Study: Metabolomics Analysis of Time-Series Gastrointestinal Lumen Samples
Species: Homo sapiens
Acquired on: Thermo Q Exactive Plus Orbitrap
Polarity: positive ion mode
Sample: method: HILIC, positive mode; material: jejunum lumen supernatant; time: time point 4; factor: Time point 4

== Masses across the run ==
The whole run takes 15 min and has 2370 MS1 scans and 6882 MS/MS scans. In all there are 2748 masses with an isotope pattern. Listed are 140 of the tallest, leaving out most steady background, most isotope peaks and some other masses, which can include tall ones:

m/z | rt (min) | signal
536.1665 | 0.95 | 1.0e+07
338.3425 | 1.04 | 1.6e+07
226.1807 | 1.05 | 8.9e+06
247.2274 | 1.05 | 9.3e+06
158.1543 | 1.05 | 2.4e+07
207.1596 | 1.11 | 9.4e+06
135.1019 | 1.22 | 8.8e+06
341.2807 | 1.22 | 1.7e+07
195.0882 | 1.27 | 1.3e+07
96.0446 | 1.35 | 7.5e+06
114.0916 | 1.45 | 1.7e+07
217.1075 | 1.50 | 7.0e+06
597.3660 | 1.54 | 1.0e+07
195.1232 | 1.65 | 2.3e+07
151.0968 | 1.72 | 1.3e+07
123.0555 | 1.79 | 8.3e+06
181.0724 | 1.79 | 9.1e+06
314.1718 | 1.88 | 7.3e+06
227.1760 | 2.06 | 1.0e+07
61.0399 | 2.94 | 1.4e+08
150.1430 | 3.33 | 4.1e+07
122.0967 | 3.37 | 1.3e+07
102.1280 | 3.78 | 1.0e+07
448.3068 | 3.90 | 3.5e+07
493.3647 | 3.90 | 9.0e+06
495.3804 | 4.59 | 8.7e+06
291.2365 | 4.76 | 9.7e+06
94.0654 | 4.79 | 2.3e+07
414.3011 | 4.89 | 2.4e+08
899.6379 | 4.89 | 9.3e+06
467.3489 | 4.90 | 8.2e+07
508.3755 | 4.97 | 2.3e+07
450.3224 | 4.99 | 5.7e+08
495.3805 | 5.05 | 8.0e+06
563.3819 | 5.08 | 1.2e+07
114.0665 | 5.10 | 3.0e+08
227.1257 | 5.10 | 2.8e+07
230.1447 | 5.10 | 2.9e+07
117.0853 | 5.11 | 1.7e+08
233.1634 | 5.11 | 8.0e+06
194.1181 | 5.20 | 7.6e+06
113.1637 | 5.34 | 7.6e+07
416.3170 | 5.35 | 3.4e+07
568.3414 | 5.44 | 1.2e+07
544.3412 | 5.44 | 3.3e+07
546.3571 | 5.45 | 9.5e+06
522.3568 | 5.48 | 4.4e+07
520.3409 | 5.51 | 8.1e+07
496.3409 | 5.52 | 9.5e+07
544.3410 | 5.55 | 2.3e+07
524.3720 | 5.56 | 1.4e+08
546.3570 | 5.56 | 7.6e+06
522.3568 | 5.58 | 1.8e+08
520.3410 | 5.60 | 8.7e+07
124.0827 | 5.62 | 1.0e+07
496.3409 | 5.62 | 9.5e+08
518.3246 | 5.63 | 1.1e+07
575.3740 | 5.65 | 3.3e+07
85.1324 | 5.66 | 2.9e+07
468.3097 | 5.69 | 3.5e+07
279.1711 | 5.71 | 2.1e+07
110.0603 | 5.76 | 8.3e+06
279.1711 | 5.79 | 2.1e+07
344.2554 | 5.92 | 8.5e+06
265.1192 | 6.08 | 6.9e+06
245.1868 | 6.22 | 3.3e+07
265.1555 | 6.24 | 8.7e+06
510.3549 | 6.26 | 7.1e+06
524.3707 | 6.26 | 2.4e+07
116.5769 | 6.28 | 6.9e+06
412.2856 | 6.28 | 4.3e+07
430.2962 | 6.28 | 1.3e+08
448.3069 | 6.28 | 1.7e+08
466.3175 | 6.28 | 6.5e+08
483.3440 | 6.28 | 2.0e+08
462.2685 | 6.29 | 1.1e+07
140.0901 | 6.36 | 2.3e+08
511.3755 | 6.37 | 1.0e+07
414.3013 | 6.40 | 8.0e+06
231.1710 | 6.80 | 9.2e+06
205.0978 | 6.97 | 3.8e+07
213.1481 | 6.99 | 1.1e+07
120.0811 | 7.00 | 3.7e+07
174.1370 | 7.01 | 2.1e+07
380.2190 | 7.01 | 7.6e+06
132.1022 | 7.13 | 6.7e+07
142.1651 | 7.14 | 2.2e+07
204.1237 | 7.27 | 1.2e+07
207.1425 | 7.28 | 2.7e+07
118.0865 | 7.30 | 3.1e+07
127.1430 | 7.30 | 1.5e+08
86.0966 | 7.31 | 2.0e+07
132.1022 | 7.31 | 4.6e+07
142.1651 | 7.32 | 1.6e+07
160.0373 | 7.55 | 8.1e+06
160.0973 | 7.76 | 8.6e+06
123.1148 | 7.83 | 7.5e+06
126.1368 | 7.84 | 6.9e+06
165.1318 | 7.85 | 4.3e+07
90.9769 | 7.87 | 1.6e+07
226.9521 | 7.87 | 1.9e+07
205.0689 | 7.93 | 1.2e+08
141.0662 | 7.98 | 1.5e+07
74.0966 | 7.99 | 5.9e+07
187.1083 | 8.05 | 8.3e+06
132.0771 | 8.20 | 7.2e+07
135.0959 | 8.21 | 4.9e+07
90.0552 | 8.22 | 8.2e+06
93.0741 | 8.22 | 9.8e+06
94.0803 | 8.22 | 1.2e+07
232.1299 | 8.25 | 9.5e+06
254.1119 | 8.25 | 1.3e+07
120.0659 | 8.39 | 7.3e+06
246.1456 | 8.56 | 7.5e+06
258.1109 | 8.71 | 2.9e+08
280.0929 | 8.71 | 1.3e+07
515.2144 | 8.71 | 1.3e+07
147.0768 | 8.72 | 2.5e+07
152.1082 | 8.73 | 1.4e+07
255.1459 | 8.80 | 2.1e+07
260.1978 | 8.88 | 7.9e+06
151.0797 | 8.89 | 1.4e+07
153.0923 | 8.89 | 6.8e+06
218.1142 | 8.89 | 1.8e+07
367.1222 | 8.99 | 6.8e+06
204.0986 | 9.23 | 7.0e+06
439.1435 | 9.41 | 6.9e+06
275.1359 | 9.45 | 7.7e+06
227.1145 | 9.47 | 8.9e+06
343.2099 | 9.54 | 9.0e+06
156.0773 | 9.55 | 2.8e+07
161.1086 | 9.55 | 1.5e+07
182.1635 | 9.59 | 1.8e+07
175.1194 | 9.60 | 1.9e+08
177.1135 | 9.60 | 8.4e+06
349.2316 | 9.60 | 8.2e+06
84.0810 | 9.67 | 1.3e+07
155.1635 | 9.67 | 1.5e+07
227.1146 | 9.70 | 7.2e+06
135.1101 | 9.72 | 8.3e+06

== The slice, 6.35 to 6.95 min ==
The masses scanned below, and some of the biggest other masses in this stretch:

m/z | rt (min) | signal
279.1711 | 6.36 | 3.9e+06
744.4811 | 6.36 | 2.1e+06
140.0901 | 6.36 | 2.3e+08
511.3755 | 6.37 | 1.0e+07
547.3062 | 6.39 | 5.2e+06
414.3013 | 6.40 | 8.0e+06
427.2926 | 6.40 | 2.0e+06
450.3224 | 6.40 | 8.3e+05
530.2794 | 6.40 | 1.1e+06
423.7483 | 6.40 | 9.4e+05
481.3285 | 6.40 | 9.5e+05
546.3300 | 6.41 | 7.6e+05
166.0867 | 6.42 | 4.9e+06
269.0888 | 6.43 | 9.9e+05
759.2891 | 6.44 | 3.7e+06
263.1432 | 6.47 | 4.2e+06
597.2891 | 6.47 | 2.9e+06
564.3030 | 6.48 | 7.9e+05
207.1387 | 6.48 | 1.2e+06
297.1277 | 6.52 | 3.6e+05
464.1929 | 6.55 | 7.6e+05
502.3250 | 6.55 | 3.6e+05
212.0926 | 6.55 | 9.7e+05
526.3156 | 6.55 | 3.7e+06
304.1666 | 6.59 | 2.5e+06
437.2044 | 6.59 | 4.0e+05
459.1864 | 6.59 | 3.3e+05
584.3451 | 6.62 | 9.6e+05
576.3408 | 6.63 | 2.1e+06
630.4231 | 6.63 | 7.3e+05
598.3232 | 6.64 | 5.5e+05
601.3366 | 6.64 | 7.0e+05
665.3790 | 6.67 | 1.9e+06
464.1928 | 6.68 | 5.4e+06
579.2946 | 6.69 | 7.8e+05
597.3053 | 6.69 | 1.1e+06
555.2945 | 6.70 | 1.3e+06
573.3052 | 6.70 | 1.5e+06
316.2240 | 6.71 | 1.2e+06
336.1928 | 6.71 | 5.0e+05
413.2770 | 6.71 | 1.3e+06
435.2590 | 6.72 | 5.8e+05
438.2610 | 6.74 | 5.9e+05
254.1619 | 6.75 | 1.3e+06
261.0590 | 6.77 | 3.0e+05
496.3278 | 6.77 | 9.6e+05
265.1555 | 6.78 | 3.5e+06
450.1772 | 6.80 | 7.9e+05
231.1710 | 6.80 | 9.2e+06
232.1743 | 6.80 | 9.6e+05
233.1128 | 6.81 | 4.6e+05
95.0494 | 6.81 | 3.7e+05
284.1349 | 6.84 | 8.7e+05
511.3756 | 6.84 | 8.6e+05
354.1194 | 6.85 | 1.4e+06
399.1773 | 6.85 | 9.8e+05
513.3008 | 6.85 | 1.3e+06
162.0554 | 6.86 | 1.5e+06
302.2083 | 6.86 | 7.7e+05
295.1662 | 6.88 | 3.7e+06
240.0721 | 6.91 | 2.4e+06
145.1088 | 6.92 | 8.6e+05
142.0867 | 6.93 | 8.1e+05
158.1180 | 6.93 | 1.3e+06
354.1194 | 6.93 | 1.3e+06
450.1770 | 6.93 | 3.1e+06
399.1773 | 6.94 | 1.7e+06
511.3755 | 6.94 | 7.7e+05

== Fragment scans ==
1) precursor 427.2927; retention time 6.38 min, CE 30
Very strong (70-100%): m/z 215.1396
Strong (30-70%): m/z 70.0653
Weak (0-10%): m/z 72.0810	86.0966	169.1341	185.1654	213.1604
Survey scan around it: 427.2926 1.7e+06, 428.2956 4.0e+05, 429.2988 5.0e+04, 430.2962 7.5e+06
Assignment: Ion C21H39N4O5+, likely [M+H]+ of C21H38N4O5; structure open. Class: Polypeptides.
Possible structures for C21H38N4O5 [M+H]+ (probability):
  CC(C)CC(NC(=O)C(N)C(C)C)C(=O)N1CCCC1C(=O)NC(C(=O)O)C(C)C 15%
  CCC(C)C(NC(=O)C(N)C(C)C)C(=O)N1CCCC1C(=O)NC(C(=O)O)C(C)C (in silico) 7%
  something else 78%
Fragment ions:
  70.0653 C4H8N+
  72.0810 C4H10N+
  86.0966 C5H12N+
  185.1654 C10H21N2O+
  215.1396 C10H19N2O3+

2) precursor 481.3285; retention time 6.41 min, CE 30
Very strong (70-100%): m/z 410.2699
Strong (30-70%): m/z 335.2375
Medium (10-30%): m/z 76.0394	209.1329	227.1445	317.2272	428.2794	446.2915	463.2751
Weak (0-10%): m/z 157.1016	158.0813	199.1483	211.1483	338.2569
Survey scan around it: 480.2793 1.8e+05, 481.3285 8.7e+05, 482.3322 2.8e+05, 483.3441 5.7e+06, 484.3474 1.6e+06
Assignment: Ion C26H45N2O6+, likely [M+NH4]+ of C26H41NO6; structure open. Class: Steroids and steroid derivatives.
Possible structures for C26H41NO6 [M+NH4]+ (probability):
  7-oxo-glycodeoxycholate, CC(CCC(=O)NCC(=O)O)C1CCC2C3C(=O)CC4CC(O)CCC4(C)C3CC(O)C12C 28%
  something else 72%
Fragment ions:
  76.0394 C2H6NO2+
  157.1016 C12H13+
  158.0813 C7H12NO3+
  199.1483 C15H19+
  209.1329 C16H17+
  211.1483 C16H19+
  227.1445 C16H19O+
  317.2272 C24H29+
  335.2375 C24H31O+
  410.2699 C26H36NO3+
  428.2794 C26H38NO4+ loss of 2 H2O + NH3
  446.2915 C26H40NO5+ loss of H2O + NH3

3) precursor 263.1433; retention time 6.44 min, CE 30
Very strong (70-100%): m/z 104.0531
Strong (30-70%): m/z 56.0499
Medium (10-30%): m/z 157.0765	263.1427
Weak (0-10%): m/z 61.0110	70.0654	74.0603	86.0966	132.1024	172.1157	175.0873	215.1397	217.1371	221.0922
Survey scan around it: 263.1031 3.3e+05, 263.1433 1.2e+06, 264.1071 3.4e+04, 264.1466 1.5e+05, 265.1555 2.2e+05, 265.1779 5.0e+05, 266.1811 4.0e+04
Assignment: The ion is C11H23N2O3S+. Class: Carboxylic acids and derivatives.
Fragment ions:
  56.0499 C3H6N+
  61.0110 C2H5S+
  86.0966 C5H12N+ loss of C6H11NO3S
  104.0531 C4H10NS+ loss of C7H13NO3
  132.1024 C6H14NO2+ loss of C5H9NOS
  215.1397 C10H19N2O3+ loss of CH4S
  217.1371 C10H21N2OS+ loss of CH2O2
  263.1427 C11H23N2O3S+ (precursor)

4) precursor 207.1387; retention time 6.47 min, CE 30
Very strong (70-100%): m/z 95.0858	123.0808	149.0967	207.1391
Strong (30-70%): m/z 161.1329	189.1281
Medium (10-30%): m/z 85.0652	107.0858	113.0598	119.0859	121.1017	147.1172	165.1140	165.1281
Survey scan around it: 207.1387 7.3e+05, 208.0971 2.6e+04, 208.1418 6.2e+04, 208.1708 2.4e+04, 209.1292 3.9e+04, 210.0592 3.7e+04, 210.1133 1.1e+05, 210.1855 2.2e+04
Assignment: The ion is C13H19O2+.
Fragment ions:
  85.0652 C5H9O+ loss of C8H10O
  95.0858 C7H11+ loss of C6H8O2
  107.0858 C8H11+ loss of C5H8O2
  113.0598 C6H9O2+ loss of C7H10
  119.0859 C9H11+ loss of C4H8O2
  121.1017 C9H13+ loss of C4H6O2
  123.0808 C8H11O+ loss of C5H8O
  147.1172 C11H15+ loss of C2H4O2
  149.0967 C10H13O+ loss of C3H6O
  161.1329 C12H17+ loss of CH2O2
  165.1281 C11H17O+ loss of C2H2O
  189.1281 C13H17O+ loss of H2O
  207.1391 C13H19O2+ (precursor)

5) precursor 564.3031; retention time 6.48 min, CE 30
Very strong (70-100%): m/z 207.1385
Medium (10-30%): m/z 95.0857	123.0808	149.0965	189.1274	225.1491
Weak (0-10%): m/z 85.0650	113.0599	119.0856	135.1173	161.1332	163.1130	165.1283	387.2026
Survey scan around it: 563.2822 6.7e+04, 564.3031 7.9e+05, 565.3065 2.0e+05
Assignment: Ion C26H46NO12+, likely [M+NH4]+ of C26H42O12; structure open.
Fragment ions:
  95.0857 C7H11+
  113.0599 C6H9O2+
  119.0856 C9H11+
  123.0808 C8H11O+
  135.1173 C10H15+
  149.0965 C10H13O+
  161.1332 C12H17+
  163.1130 C11H15O+
  189.1274 C13H17O+
  207.1385 C13H19O2+
  225.1491 C13H21O3+

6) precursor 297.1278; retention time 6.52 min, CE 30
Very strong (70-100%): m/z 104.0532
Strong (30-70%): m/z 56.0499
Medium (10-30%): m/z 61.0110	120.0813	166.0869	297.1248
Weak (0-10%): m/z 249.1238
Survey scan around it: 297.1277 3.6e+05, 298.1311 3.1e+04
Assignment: [M+H]+, C14H20N2O3S, CSCCC(N)C(=O)NC(Cc1ccccc1)C(=O)O, H-Met-Phe-OH [level 2] A positional isomer or stereoisomer could give the same spectrum. (Organic acids and derivatives / Carboxylic acids and derivatives).
Fragment ions:
  56.0499 C3H6N+
  61.0110 C2H5S+
  104.0532 C4H10NS+ loss of C10H11NO3
  120.0813 C8H10N+ phenylalanine immonium
  166.0869 C9H12NO2+ loss of C5H9NOS
  249.1238 C13H17N2O3+ loss of CH4S
  297.1248 C14H21N2O3S+ (precursor)

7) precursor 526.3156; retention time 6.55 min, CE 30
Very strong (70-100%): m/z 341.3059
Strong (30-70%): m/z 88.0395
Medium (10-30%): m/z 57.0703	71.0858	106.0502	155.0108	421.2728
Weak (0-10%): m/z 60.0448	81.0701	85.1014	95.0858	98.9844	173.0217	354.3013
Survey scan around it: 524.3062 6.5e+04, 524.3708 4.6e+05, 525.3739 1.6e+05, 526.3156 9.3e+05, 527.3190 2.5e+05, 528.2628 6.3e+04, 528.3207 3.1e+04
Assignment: Tentative: LPS 18:0 (C24H48NO9P, [M+H]+). Compound class: lysophosphatidylserine.
Fragment ions:
  95.0858 C7H11+
  98.9844 H4O4P+
  106.0502 C3H8NO3+
  155.0108 C3H8O5P+
  173.0217 C3H10O6P+
  341.3059 C21H41O3+ loss of C3H8NO6P
  354.3013 C21H40NO3+ loss of C3H9O6P
  421.2728 C21H42O6P+ loss of C3H7NO3

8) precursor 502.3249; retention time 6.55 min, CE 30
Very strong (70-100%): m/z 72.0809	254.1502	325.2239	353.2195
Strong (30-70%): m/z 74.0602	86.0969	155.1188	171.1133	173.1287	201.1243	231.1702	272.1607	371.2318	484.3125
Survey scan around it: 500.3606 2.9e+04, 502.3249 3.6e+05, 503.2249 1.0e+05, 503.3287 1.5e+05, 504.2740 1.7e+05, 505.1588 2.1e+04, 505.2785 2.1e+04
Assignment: Ion C23H44N5O7+, likely [M+H]+ of C23H43N5O7; structure open. Class: Polypeptides.
Fragment ions:
  72.0809 C4H10N+
  74.0602 C3H8NO+
  86.0969 C5H12N+
  155.1188 C8H15N2O+
  171.1133 C8H15N2O2+
  173.1287 C8H17N2O2+
  201.1243 C9H17N2O3+
  231.1702 C11H23N2O3+
  254.1502 C12H20N3O3+
  272.1607 C12H22N3O4+
  353.2195 C17H29N4O4+ loss of C6H15NO3

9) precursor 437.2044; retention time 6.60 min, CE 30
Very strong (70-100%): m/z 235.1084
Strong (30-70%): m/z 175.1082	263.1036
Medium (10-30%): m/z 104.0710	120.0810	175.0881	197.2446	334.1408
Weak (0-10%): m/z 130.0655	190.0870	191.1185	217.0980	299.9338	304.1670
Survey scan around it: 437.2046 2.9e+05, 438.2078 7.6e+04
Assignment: Ion C20H29N4O7+, likely [M+H]+ of C20H28N4O7; structure open. Class: Polypeptides.
Fragment ions:
  104.0710 C4H10NO2+
  120.0810 C8H10N+
  175.1082 C7H15N2O3+
  235.1084 C12H15N2O3+
  263.1036 C13H15N2O4+ loss of C7H14N2O3
  334.1408 C16H20N3O5+ loss of C4H9NO2

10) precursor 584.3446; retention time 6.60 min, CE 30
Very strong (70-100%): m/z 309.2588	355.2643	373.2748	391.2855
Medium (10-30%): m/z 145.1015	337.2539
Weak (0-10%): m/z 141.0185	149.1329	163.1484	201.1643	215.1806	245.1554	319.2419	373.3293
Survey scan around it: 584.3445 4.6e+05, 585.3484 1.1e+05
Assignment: Ion C30H50NO10+, likely [M+NH4]+ of C30H46O10; structure open. Class: Steroids and steroid derivatives.
Fragment ions:
  141.0185 C6H5O4+
  145.1015 C11H13+
  149.1329 C11H17+
  309.2588 C23H33+
  319.2419 C24H31+
  355.2643 C24H35O2+
  373.2748 C24H37O3+
  391.2855 C24H39O4+ loss of C6H11NO6

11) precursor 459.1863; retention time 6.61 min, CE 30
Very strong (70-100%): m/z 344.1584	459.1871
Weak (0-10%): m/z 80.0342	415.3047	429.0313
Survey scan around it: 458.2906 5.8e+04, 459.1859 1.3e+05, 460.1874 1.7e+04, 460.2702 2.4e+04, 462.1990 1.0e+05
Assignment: Elutes with scan 9, and the two masses fit one molecule, C20H28N4O7, as [M+H]+ there and [M+Na]+ here. The ion is then C20H28N4NaO7+.
Fragment ions:
  80.0342 CH6NO3+
  344.1584 C16H23N3NaO4+ loss of C4H5NO3
  459.1871 C20H28N4NaO7+ (precursor)

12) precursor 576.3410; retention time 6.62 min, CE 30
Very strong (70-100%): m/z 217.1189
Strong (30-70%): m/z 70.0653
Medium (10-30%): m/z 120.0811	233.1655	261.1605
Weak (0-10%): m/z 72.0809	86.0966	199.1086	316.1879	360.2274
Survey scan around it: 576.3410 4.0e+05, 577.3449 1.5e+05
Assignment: Ion C29H46N5O7+, likely [M+H]+ of C29H45N5O7; structure open. Class: Polypeptides.
Fragment ions:
  70.0653 C4H8N+
  72.0809 C4H10N+
  86.0966 C5H12N+
  120.0811 C8H10N+
  217.1189 C9H17N2O4+
  233.1655 C14H21N2O+
  261.1605 C15H21N2O2+
  316.1879 C14H26N3O5+

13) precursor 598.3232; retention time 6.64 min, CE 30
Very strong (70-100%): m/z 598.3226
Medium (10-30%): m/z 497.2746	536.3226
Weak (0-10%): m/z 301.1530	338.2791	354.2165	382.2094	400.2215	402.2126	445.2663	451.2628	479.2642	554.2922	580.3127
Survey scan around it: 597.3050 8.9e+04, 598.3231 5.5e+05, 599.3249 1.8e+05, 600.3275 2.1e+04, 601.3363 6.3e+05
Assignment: Appears at about the same time as scan 12, and together they fit one molecule, C29H45N5O7, as [M+H]+ there and [M+Na]+ here. So this ion is probably C29H45N5NaO7+.
Fragment ions:
  301.1530 C15H22N2NaO3+
  338.2791 C17H37N3NaO2+
  354.2165 C19H29N3NaO2+
  400.2215 C20H31N3NaO4+ loss of C9H14N2O3
  479.2642 C25H36N4NaO4+ loss of C4H9NO3
  497.2746 C25H38N4NaO5+ loss of C4H7NO2
  536.3226 C28H43N5NaO4+ loss of CH2O3
  580.3127 C29H43N5NaO6+ loss of H2O
  598.3226 C29H45N5NaO7+ (precursor)

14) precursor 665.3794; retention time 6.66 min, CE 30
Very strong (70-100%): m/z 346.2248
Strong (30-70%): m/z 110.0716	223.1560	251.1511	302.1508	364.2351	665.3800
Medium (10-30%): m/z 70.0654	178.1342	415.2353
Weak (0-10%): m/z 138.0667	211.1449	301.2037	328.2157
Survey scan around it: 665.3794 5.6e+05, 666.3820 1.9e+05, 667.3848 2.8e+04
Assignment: Ion C34H49N8O6+, likely [M+H]+ of C34H48N8O6; structure open. Class: Polypeptides.
Fragment ions:
  70.0654 C4H8N+
  110.0716 C5H8N3+
  138.0667 C6H8N3O+
  178.1342 C10H16N3+
  211.1449 C11H19N2O2+
  223.1560 C11H19N4O+
  251.1511 C12H19N4O2+
  301.2037 C17H25N4O+
  302.1508 C16H20N3O3+
  346.2248 C18H28N5O2+
  364.2351 C18H30N5O3+
  665.3800 C34H49N8O6+ (precursor)

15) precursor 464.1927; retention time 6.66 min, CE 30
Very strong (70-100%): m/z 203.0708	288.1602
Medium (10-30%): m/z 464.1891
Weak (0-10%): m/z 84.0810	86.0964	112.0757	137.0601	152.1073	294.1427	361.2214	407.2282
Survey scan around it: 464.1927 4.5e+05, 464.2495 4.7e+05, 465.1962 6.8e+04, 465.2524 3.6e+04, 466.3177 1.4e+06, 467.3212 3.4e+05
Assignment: Ion C23H30NO9+, likely [M+H]+ of C23H29NO9; structure open. Class: Organooxygen compounds.
Possible structures for C23H29NO9 [M+H]+ (probability):
  COc1cc(C=CC=CC(=O)N2CCCCC2)ccc1OC1OC(C(=O)O)C(O)C(O)C1O (in silico) 21%
  COc1ccc(C=CC=CC(=O)N2CCCCC2)cc1OC1OC(C(=O)O)C(O)C(O)C1O (in silico) 3%
  something else 76%
Fragment ions:
  112.0757 C6H10NO+
  137.0601 C8H9O2+
  203.0708 C12H11O3+
  288.1602 C17H22NO3+ loss of C6H8O6
  464.1891 C23H30NO9+ (precursor)

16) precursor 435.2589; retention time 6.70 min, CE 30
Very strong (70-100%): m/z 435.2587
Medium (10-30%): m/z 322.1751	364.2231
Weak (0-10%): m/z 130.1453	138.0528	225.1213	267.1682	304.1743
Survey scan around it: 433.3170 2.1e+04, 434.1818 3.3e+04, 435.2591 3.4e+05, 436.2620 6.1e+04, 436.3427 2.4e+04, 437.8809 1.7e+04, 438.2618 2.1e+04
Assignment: Ion C20H36N4NaO5+, likely [M+Na]+ of C20H36N4O5; structure open. Class: Polypeptides.
Fragment ions:
  138.0528 C5H9NNaO2+
  225.1213 C9H18N2NaO3+
  267.1682 C12H24N2NaO3+ loss of C8H12N2O2
  322.1751 C14H25N3NaO4+ loss of C6H11NO
  435.2587 C20H36N4NaO5+ (precursor)

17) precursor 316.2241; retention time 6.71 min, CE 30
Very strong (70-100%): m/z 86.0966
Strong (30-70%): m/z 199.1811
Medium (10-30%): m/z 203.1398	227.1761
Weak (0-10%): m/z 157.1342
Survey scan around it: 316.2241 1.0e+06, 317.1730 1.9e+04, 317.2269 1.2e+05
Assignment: Ion C15H30N3O4+, likely [M+H]+ of C15H29N3O4; structure open. Class: Polypeptides.
Possible structures for C15H29N3O4 [M+H]+ (probability):
  Ile-Ile-Ala, CCC(C)C(N)C(=O)NC(C(=O)NC(C)C(=O)O)C(C)CC 9%
  Leu-Leu-Ala, CC(C)CC(N)C(=O)NC(CC(C)C)C(=O)NC(C)C(=O)O 6%
  Ile-Leu-Ala, CCC(C)C(N)C(=O)NC(CC(C)C)C(=O)NC(C)C(=O)O 6%
  Leu-Ile-Ala, CCC(C)C(NC(=O)C(N)CC(C)C)C(=O)NC(C)C(=O)O 5%
  something else 74%
Fragment ions:
  86.0966 C5H12N+
  157.1342 C8H17N2O+ loss of C7H13NO3
  199.1811 C11H23N2O+ loss of C4H7NO3
  203.1398 C9H19N2O3+ loss of C6H11NO
  227.1761 C12H23N2O2+ loss of C3H7NO2

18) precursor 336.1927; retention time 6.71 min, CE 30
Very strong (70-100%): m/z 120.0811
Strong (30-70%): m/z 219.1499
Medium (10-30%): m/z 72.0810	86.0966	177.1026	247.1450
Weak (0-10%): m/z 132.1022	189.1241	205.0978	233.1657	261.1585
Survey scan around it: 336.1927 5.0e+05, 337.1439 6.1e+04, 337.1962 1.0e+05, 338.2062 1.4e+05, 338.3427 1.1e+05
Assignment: Ion C17H26N3O4+, likely [M+H]+ of C17H25N3O4; structure open.
Possible structures for C17H25N3O4 [M+H]+ (probability):
  Phe-Val-Ala, CC(NC(=O)C(NC(=O)C(N)Cc1ccccc1)C(C)C)C(=O)O 45%
  Phe-Ala-Val, CC(NC(=O)C(N)Cc1ccccc1)C(=O)NC(C(=O)O)C(C)C 8%
  something else 47%
Fragment ions:
  72.0810 C4H10N+
  86.0966 C5H12N+
  120.0811 C8H10N+
  132.1022 C6H14NO2+
  177.1026 C10H13N2O+ loss of C7H13NO3
  189.1241 C8H17N2O3+ loss of C9H9NO
  205.0978 C11H13N2O2+ loss of C6H13NO2
  219.1499 C13H19N2O+ loss of C4H7NO3
  233.1657 C14H21N2O+ loss of C3H5NO3
  247.1450 C14H19N2O2+ loss of C3H7NO2

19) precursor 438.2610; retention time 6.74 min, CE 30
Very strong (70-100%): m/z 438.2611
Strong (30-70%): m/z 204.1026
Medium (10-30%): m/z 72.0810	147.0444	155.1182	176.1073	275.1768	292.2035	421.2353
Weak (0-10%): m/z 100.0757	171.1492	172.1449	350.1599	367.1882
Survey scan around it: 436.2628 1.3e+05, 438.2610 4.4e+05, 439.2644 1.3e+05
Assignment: The ion is C22H36N3O6+. Class: Organooxygen compounds.
Fragment ions:
  72.0810 C4H10N+
  100.0757 C5H10NO+
  147.0444 C9H7O2+
  155.1182 C8H15N2O+
  171.1492 C9H19N2O+
  172.1449 C8H18N3O+
  176.1073 C11H14NO+
  204.1026 C12H14NO2+
  275.1768 C16H23N2O2+ loss of C6H13NO4
  292.2035 C16H26N3O2+ loss of C6H10O4
  350.1599 C18H24NO6+ loss of C4H12N2
  367.1882 C18H27N2O6+ loss of C4H9N
  421.2353 C22H33N2O6+ loss of NH3
  438.2611 C22H36N3O6+ (precursor)

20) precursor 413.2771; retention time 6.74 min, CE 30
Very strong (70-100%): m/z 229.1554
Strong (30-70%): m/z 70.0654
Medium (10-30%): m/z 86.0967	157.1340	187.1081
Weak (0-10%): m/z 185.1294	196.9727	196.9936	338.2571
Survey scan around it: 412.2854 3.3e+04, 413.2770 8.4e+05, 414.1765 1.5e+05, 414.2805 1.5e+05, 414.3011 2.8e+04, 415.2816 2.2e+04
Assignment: Elutes with scan 16, and the two masses fit one molecule, C20H36N4O5, as [M+Na]+ there and [M+H]+ here. Tentatively CCC(C)C(NC(=O)C(N)CC(C)C)C(=O)N1CCCC1C(=O)NC(C)C(=O)O or a related isomer (C20H36N4O5, [M+H]+). Class: Polypeptides.
Fragment ions:
  70.0654 C4H8N+
  86.0967 C5H12N+
  157.1340 C8H17N2O+
  187.1081 C8H15N2O3+
  229.1554 C11H21N2O3+ loss of C9H16N2O2

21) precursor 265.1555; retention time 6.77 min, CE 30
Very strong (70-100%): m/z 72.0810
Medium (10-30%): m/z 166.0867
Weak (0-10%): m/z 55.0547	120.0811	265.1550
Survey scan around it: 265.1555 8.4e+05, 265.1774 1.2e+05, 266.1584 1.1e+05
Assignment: The ion is C14H21N2O3+. Class: Carboxylic acids and derivatives.
Fragment ions:
  55.0547 C4H7+
  72.0810 C4H10N+ loss of C10H11NO3
  120.0811 C8H10N+ loss of C6H11NO3
  166.0867 C9H12NO2+ loss of C5H9NO
  265.1550 C14H21N2O3+ (precursor)

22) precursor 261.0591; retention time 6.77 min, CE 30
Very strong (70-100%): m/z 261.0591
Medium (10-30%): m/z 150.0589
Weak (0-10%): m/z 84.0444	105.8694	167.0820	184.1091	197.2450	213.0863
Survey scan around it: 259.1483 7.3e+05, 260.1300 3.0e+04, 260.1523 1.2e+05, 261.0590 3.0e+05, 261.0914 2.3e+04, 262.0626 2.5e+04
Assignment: The ion is C8H14NaO8+. This ion alone may not settle the call.

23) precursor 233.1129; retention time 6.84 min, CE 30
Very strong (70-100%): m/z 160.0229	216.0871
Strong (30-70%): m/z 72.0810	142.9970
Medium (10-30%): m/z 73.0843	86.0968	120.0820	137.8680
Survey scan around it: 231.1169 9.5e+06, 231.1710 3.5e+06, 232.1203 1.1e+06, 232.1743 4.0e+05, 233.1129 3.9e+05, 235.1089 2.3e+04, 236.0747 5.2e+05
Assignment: Neutral losses: NH3 to 216.0871. Fragments with one fitting formula: 86.0968 C5H12N+, 72.0810 C4H10N+.

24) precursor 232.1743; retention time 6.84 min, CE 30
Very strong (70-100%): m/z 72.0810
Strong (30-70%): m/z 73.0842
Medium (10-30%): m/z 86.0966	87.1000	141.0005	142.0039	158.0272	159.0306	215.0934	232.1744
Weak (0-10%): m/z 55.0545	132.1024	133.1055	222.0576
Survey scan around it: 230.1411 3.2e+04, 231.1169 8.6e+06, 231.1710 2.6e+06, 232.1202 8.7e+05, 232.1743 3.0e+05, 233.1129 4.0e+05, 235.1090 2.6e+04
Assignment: Fragments with one fitting formula: 86.0966 C5H12N+, 72.0810 C4H10N+. The spectrum may be mixed.

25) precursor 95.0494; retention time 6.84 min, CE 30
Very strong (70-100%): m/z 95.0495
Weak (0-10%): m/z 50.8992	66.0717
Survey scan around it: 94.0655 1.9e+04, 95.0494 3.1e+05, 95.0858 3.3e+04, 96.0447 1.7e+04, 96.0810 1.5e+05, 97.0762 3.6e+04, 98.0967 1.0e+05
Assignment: The ion is C6H7O+. This scan alone may not settle the call.

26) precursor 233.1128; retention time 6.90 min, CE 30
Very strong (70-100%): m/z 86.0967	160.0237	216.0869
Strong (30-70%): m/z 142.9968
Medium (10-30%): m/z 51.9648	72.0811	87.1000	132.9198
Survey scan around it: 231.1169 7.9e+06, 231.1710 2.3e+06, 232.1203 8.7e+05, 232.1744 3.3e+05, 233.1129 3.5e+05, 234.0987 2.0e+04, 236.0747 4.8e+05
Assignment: Neutral losses: NH3 to 216.0869. Fragments with one fitting formula: 86.0967 C5H12N+, 72.0811 C4H10N+.

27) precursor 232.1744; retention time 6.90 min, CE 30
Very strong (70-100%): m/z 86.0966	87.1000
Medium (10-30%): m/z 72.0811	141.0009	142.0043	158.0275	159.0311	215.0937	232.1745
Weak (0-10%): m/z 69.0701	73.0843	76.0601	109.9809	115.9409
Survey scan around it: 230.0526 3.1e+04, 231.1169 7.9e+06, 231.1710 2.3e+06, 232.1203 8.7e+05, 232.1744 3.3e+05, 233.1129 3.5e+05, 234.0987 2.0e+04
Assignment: Fragments with one fitting formula: 86.0966 C5H12N+, 72.0811 C4H10N+. The spectrum may be mixed.

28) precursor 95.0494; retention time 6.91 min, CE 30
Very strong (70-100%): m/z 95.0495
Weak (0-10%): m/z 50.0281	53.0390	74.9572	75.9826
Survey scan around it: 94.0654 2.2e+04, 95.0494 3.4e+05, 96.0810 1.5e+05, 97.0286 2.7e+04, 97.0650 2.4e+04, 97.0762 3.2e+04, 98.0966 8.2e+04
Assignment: Ion formula probably C6H7O+.

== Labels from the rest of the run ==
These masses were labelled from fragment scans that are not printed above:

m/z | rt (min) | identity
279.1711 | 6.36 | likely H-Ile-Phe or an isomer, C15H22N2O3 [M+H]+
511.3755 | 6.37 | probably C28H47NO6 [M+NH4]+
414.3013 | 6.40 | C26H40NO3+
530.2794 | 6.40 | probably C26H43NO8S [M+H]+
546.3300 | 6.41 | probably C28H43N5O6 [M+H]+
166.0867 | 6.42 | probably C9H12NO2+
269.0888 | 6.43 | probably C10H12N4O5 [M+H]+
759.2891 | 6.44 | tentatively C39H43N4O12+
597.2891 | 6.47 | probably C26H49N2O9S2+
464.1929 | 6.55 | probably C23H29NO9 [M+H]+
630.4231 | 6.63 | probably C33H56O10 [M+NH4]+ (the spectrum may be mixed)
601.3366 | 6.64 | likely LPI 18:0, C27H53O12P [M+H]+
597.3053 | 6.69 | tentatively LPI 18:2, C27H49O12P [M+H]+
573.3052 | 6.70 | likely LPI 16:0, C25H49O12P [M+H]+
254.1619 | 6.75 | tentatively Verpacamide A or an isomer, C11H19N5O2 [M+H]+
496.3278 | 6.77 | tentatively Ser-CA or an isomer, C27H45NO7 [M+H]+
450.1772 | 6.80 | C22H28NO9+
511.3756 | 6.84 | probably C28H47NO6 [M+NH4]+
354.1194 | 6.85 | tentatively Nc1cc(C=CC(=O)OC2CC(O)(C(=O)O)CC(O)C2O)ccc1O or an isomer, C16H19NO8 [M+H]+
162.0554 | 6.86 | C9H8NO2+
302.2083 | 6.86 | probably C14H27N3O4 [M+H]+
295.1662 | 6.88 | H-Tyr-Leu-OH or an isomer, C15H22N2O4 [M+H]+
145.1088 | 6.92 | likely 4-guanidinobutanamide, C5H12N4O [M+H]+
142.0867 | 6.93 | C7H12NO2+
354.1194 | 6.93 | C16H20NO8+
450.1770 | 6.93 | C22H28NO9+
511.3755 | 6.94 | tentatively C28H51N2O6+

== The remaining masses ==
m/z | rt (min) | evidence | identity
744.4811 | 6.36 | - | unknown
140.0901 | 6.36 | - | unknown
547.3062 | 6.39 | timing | probably [M+NH4]+ of the molecule that gives 530.2794 (C26H43NO8S)
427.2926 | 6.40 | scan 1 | probably C21H38N4O5 [M+H]+
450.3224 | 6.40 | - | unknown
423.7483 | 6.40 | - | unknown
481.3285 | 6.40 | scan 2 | probably C26H41NO6 [M+NH4]+
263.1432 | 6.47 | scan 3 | C11H23N2O3S+
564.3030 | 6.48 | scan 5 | probably C26H42O12 [M+NH4]+
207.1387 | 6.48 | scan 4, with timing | C13H19O2+, probably an in-source fragment of the molecule that gives 564.3030 (C26H42O12)
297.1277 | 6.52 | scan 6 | putatively H-Met-Phe-OH, C14H20N2O3S [M+H]+
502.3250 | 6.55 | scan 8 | probably C23H43N5O7 [M+H]+
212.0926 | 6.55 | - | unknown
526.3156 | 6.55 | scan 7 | tentatively LPS 18:0 or an isomer, C24H48NO9P [M+H]+
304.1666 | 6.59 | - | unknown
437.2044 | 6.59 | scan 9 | probably C20H28N4O7 [M+H]+
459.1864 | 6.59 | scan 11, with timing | probably [M+Na]+ of the molecule that gives 437.2044 (C20H28N4O7)
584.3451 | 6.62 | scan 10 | probably C30H46O10 [M+NH4]+
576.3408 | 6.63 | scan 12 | probably C29H45N5O7 [M+H]+
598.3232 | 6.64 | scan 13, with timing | probably [M+Na]+ of the molecule that gives 576.3408 (C29H45N5O7)
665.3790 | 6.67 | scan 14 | probably C34H48N8O6 [M+H]+
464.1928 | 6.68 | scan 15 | probably C23H29NO9 [M+H]+
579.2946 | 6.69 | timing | probably [M+H-H2O]+ of the molecule that gives 597.3053 (tentatively LPI 18:2)
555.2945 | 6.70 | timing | probably [M+H-H2O]+ of the molecule that gives 573.3052 (likely LPI 16:0)
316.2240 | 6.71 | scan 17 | probably C15H29N3O4 [M+H]+
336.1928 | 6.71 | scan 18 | probably C17H25N3O4 [M+H]+
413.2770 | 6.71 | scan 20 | tentatively CCC(C)C(NC(=O)C(N)CC(C)C)C(=O)N1CCCC1C(=O)NC(C)C(=O)O or an isomer, C20H36N4O5 [M+H]+
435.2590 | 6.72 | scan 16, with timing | probably [M+Na]+ of the molecule that gives 413.2770 (C20H36N4O5)
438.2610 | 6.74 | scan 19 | C22H36N3O6+
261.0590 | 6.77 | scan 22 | probably C8H14NaO8+
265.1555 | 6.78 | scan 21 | C14H21N2O3+
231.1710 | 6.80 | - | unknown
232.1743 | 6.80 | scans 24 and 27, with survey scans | probably an isotope peak of 231.1710
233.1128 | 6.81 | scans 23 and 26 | unknown
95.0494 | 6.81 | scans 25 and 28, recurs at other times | probably C6H7O+ (perhaps background, or a peak's tail)
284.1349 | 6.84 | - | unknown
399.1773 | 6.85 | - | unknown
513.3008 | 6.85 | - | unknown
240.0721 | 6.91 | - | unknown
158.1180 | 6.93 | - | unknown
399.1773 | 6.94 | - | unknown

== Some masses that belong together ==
- At 6.40 min, 2 masses probably come from one molecule, C26H43NO8S: 530.2794 [M+H]+ and 547.3062 [M+NH4]+.
- At 6.48 min, 2 masses probably come from one molecule, C26H42O12: 564.3030 [M+NH4]+ and 207.1387 fragment.
- At 6.59 min, 2 masses probably come from one molecule, C20H28N4O7: 437.2044 [M+H]+ and 459.1864 [M+Na]+.
- At 6.63 min, 2 masses probably come from one molecule, C29H45N5O7: 576.3408 [M+H]+ and 598.3232 [M+Na]+.
- At 6.69 min, 2 masses probably come from one molecule, tentatively LPI 18:2 (C27H49O12P): 597.3053 [M+H]+ and 579.2946 [M+H-H2O]+.
- At 6.70 min, 2 masses probably come from one molecule, likely LPI 16:0 (C25H49O12P): 573.3052 [M+H]+ and 555.2945 [M+H-H2O]+.
- At 6.71 min, 2 masses probably come from one molecule, tentatively CCC(C)C(NC(=O)C(N)CC(C)C)C(=O)N1CCCC1C(=O)NC(C)C(=O)O or an isomer (C20H36N4O5): 413.2770 [M+H]+ and 435.2590 [M+Na]+.